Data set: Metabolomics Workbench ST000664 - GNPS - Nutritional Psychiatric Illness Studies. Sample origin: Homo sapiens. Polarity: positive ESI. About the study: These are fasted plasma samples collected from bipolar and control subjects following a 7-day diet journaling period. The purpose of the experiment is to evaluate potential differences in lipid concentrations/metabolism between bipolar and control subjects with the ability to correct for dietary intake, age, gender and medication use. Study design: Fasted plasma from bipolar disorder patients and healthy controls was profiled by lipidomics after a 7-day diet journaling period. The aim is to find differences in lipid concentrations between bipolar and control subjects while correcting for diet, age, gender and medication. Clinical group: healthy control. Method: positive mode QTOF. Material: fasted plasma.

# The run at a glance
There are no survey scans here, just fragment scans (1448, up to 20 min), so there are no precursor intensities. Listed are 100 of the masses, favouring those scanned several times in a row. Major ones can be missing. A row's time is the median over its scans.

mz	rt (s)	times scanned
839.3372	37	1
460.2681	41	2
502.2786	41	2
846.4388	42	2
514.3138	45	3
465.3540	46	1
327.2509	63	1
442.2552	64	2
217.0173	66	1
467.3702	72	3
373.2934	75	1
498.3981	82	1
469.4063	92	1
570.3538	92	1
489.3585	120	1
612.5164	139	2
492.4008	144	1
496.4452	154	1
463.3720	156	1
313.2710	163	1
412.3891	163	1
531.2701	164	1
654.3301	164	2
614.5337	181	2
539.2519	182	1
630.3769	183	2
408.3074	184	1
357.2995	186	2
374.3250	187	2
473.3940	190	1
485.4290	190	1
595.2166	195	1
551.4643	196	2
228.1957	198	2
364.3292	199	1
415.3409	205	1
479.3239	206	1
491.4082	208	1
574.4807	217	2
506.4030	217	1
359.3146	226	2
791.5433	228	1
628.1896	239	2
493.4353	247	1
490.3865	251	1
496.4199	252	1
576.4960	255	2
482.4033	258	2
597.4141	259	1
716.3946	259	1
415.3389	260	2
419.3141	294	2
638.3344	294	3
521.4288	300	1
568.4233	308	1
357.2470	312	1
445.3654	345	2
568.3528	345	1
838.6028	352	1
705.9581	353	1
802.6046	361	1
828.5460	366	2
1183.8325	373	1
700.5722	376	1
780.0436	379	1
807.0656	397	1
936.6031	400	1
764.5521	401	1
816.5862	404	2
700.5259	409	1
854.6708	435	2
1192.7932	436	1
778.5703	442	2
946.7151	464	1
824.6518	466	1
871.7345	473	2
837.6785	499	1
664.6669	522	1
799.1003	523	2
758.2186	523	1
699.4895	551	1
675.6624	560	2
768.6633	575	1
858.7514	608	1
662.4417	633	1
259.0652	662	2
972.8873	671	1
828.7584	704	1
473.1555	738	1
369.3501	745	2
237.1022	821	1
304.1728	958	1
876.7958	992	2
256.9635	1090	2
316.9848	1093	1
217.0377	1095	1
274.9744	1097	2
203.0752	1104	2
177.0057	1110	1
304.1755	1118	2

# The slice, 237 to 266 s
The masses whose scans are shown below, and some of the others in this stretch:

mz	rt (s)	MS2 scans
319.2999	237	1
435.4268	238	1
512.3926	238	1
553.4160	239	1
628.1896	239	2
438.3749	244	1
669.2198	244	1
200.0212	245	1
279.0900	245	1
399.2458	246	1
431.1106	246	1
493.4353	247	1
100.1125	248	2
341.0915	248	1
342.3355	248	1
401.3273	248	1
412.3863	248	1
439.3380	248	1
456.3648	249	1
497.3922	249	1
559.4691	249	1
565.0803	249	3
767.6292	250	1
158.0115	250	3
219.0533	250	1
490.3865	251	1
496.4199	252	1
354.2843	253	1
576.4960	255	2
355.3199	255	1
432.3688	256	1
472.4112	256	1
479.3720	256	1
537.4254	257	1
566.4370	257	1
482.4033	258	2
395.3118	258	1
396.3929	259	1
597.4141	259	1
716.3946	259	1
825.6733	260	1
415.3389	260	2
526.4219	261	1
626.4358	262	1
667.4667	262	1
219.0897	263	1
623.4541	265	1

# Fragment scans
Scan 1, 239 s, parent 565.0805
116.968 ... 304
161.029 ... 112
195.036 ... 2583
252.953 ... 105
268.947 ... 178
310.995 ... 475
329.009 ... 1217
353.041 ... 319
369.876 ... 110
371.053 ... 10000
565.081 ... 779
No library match. Tentative formulas, best first: C27H22N2O8PS+, score 0.14.

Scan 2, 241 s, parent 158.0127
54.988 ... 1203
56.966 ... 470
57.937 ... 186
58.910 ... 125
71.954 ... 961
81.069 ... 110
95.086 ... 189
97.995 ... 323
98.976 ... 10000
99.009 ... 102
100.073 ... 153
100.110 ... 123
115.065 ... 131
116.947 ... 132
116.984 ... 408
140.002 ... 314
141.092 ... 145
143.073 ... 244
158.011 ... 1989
Reads as inorganic or metal-containing ion. (p = 0.80)

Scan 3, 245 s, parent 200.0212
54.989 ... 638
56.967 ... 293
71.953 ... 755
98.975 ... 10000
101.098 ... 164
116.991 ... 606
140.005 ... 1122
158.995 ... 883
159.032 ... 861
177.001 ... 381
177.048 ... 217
Likely calcium adduct ion: CaC6H10NO4+. (p = 0.80)

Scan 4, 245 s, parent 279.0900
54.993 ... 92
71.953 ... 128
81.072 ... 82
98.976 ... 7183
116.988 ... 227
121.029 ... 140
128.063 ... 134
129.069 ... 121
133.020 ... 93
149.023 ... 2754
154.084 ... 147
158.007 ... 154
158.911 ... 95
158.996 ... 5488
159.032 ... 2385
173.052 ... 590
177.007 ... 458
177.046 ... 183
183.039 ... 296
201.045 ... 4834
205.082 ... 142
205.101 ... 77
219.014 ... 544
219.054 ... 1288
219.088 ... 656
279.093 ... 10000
Reads as metal adduct ion. (p = 0.56)

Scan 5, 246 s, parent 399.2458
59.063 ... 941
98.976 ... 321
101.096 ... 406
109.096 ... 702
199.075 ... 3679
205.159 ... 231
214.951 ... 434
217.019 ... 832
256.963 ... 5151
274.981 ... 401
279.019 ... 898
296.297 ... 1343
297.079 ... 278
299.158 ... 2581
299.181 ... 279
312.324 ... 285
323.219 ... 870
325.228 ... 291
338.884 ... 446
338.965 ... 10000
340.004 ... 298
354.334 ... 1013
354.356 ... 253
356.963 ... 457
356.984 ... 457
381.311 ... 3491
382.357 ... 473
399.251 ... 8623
Ion formula probably C18H40O7P+. A better scan would help confirm this. Some main peaks are unassigned, so the spectrum may be mixed.

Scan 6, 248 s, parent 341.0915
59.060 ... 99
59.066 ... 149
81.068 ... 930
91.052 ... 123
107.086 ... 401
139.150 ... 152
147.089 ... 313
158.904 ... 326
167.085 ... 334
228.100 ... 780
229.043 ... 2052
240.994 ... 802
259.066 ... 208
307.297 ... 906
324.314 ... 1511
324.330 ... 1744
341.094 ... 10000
Ion formula probably C19H18O4P+. A better scan would help confirm this.

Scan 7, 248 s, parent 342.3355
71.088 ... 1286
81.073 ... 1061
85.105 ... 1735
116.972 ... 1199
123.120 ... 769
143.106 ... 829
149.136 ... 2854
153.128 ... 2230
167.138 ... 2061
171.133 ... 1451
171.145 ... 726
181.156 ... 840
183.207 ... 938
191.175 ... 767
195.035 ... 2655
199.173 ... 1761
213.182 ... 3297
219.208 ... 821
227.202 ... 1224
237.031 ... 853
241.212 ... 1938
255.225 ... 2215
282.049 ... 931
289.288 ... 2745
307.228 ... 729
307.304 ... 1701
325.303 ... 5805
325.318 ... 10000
Ion formula probably C21H44NO2+.

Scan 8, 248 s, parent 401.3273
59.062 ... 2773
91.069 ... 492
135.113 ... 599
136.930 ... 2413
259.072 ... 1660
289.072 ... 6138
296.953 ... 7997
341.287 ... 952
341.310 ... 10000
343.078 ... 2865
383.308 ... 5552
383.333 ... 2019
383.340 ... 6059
Ion formula probably C23H45O5+. A better scan would help confirm this.

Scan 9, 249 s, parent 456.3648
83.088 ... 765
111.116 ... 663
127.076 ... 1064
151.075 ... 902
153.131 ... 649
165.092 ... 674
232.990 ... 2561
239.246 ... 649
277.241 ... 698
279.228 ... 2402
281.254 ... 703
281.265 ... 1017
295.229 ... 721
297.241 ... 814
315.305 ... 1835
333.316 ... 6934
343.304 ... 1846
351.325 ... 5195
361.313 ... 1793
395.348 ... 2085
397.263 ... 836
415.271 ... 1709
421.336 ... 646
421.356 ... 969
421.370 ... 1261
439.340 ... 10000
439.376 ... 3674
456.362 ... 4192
C26H50NO5+; most likely C26H46O5 as [M+NH4]+. No structure assigned. A better scan would help confirm this. (p = 0.89).
Structure candidates for C26H46O5 [M+NH4]+, most likely first: CCCCCCCCCCCCCCCCCC=C1CC(CO)(COC(C)=O)OC1=O, p=0.37; other, p=0.63
Peak formulas, by exact mass: 111.116: C8H15+; 127.076: C7H11O2+; 151.075: C9H11O2+; 165.092: C10H13O2+; 295.229: C18H31O3+; 297.241: C18H33O3+; 315.305: C23H39+; 333.316: C23H41O+; 351.325: C23H43O2+; 361.313: C24H41O2+; 439.340: C26H47O5+

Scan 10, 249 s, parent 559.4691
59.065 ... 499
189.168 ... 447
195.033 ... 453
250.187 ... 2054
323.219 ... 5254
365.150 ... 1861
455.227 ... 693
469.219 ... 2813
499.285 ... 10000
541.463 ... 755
Composition C36H63O4+; not identified further. Another ion of the same compound would help confirm this.

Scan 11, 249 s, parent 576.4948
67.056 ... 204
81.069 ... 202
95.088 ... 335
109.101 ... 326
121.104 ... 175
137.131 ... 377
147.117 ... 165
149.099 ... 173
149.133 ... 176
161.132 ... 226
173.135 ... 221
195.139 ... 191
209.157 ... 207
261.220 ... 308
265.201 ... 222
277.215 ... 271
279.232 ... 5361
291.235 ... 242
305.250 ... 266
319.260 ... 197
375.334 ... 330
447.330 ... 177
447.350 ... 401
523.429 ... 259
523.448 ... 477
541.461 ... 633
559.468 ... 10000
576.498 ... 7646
C36H66NO4+; most likely C36H62O4 as [M+NH4]+. No structure assigned.

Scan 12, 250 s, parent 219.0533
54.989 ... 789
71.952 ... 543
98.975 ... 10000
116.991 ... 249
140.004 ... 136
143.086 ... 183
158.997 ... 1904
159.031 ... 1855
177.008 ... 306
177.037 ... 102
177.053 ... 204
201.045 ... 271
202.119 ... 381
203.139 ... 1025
Reads as metal adduct ion. (p = 0.60)

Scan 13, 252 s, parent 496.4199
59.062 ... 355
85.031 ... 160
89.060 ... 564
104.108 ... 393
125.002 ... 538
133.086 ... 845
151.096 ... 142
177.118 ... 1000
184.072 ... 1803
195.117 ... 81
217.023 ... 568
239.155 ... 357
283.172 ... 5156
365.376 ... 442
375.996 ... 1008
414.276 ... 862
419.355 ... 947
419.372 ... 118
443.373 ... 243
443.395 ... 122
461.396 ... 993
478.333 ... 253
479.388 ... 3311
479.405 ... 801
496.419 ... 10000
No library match. No confident formula. Fragments with one fitting formula: 104.108 C5H14NO+, 89.060 C4H9O2+.

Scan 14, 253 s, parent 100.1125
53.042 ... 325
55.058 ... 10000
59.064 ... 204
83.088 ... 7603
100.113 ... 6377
Composition C6H14N+; not identified further.

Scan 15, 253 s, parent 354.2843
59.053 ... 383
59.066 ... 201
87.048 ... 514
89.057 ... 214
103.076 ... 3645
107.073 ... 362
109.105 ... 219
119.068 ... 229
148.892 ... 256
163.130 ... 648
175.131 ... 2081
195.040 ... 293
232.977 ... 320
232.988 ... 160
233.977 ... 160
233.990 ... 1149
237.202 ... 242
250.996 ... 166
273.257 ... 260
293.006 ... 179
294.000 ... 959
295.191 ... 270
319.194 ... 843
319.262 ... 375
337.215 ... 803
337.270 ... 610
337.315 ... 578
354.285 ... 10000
Ion formula probably C17H40NO6+. A better scan would help confirm this.

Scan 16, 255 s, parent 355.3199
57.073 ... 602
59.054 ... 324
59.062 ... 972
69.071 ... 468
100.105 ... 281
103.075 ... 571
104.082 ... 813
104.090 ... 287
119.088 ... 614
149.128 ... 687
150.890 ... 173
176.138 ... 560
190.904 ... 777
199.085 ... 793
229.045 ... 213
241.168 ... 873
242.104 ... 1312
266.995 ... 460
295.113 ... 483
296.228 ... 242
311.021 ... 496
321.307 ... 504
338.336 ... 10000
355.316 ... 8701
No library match. No confident formula. Fragments with one fitting formula: 149.128 C6H17N2O2+, 104.082 C3H10N3O+.

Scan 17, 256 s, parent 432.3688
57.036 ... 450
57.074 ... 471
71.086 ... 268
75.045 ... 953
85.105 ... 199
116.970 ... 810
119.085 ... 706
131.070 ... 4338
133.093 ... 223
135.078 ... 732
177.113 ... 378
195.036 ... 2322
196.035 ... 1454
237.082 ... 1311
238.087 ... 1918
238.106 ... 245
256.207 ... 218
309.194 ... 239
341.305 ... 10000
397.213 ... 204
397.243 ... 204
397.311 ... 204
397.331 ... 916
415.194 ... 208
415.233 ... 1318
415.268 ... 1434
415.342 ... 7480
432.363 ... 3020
Ion formula probably C24H50NO5+.
Peak formulas, by exact mass: 75.045: C3H7O2+; 119.085: C9H11+; 131.070: C6H11O3+; 341.305: C21H41O3+; 397.331: C24H45O4+; 415.342: C24H47O5+

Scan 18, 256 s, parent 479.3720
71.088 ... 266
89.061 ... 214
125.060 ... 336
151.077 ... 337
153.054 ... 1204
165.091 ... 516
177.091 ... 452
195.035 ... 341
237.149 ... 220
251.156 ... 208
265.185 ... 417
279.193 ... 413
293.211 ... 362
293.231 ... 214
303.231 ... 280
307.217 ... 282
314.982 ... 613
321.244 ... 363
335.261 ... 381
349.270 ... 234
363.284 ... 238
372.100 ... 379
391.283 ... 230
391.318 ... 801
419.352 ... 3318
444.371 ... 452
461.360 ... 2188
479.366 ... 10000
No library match. No confident formula. Neutral losses: C2H4O2 to 419.352.

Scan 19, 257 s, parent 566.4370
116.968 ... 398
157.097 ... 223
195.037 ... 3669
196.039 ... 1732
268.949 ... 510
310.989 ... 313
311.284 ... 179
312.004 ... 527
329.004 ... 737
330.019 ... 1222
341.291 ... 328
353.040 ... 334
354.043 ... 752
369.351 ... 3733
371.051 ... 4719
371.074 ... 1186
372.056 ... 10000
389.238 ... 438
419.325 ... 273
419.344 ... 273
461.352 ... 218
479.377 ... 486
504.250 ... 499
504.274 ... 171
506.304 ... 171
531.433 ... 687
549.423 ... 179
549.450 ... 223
Ion formula probably C33H60NO6+. A better scan would help confirm this. Some main peaks are unassigned, so the spectrum may be mixed.

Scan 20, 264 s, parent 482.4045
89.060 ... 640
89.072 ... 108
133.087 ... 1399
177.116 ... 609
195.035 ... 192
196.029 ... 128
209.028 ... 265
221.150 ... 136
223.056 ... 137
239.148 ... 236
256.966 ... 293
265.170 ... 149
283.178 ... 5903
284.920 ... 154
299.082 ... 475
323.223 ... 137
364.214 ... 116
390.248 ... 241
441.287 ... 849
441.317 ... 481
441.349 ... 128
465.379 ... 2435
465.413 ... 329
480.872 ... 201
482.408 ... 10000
Composition C25H56NO7+; not identified further. A better scan would help confirm this.

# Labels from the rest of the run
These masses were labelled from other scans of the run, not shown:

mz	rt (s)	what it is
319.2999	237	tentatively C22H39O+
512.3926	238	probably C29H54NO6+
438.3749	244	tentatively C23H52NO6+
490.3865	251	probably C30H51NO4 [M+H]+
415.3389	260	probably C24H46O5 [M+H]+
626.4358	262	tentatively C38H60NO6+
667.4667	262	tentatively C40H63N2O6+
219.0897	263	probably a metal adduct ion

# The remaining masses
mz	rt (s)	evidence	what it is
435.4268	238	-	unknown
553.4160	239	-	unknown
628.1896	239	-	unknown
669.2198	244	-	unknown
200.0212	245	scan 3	probably a calcium adduct ion
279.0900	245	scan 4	probably a metal adduct ion
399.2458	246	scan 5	tentatively C18H40O7P+ (the spectrum may be mixed)
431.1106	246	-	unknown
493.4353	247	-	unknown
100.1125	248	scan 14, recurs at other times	probably C6H14N+ (perhaps background, or a peak's tail)
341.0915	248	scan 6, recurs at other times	tentatively C19H18O4P+ (perhaps background, or a peak's tail)
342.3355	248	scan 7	tentatively C21H44NO2+
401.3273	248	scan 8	tentatively C23H45O5+
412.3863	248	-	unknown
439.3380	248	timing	probably [M+H]+ of the molecule that gives 456.3648 (C26H46O5)
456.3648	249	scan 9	probably C26H46O5 [M+NH4]+
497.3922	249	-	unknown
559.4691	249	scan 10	probably C36H63O4+
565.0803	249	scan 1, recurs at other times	unknown (perhaps background, or a peak's tail)
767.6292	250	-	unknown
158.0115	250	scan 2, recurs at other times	probably an inorganic or metal-containing ion (perhaps background, or a peak's tail)
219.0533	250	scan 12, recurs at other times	probably a metal adduct ion (perhaps background, or a peak's tail)
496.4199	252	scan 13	unknown
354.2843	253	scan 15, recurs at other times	tentatively C17H40NO6+ (perhaps background, or a peak's tail)
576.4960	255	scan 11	probably C36H62O4 [M+NH4]+
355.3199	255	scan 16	unknown
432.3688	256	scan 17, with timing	probably [M+NH4]+ of the molecule that gives 415.3389 (C24H46O5)
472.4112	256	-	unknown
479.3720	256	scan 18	unknown
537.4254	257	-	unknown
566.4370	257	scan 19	tentatively C33H60NO6+ (the spectrum may be mixed)
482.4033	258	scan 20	probably C25H56NO7+
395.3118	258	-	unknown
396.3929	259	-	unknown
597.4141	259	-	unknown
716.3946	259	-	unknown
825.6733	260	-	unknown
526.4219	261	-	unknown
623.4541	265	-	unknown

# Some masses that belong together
- At 249 s, 2 masses probably come from one molecule, C26H46O5: 456.3648 [M+NH4]+ and 439.3380 [M+H]+.
- At 260 s, 2 masses probably come from one molecule, C24H46O5: 415.3389 [M+H]+ and 432.3688 [M+NH4]+.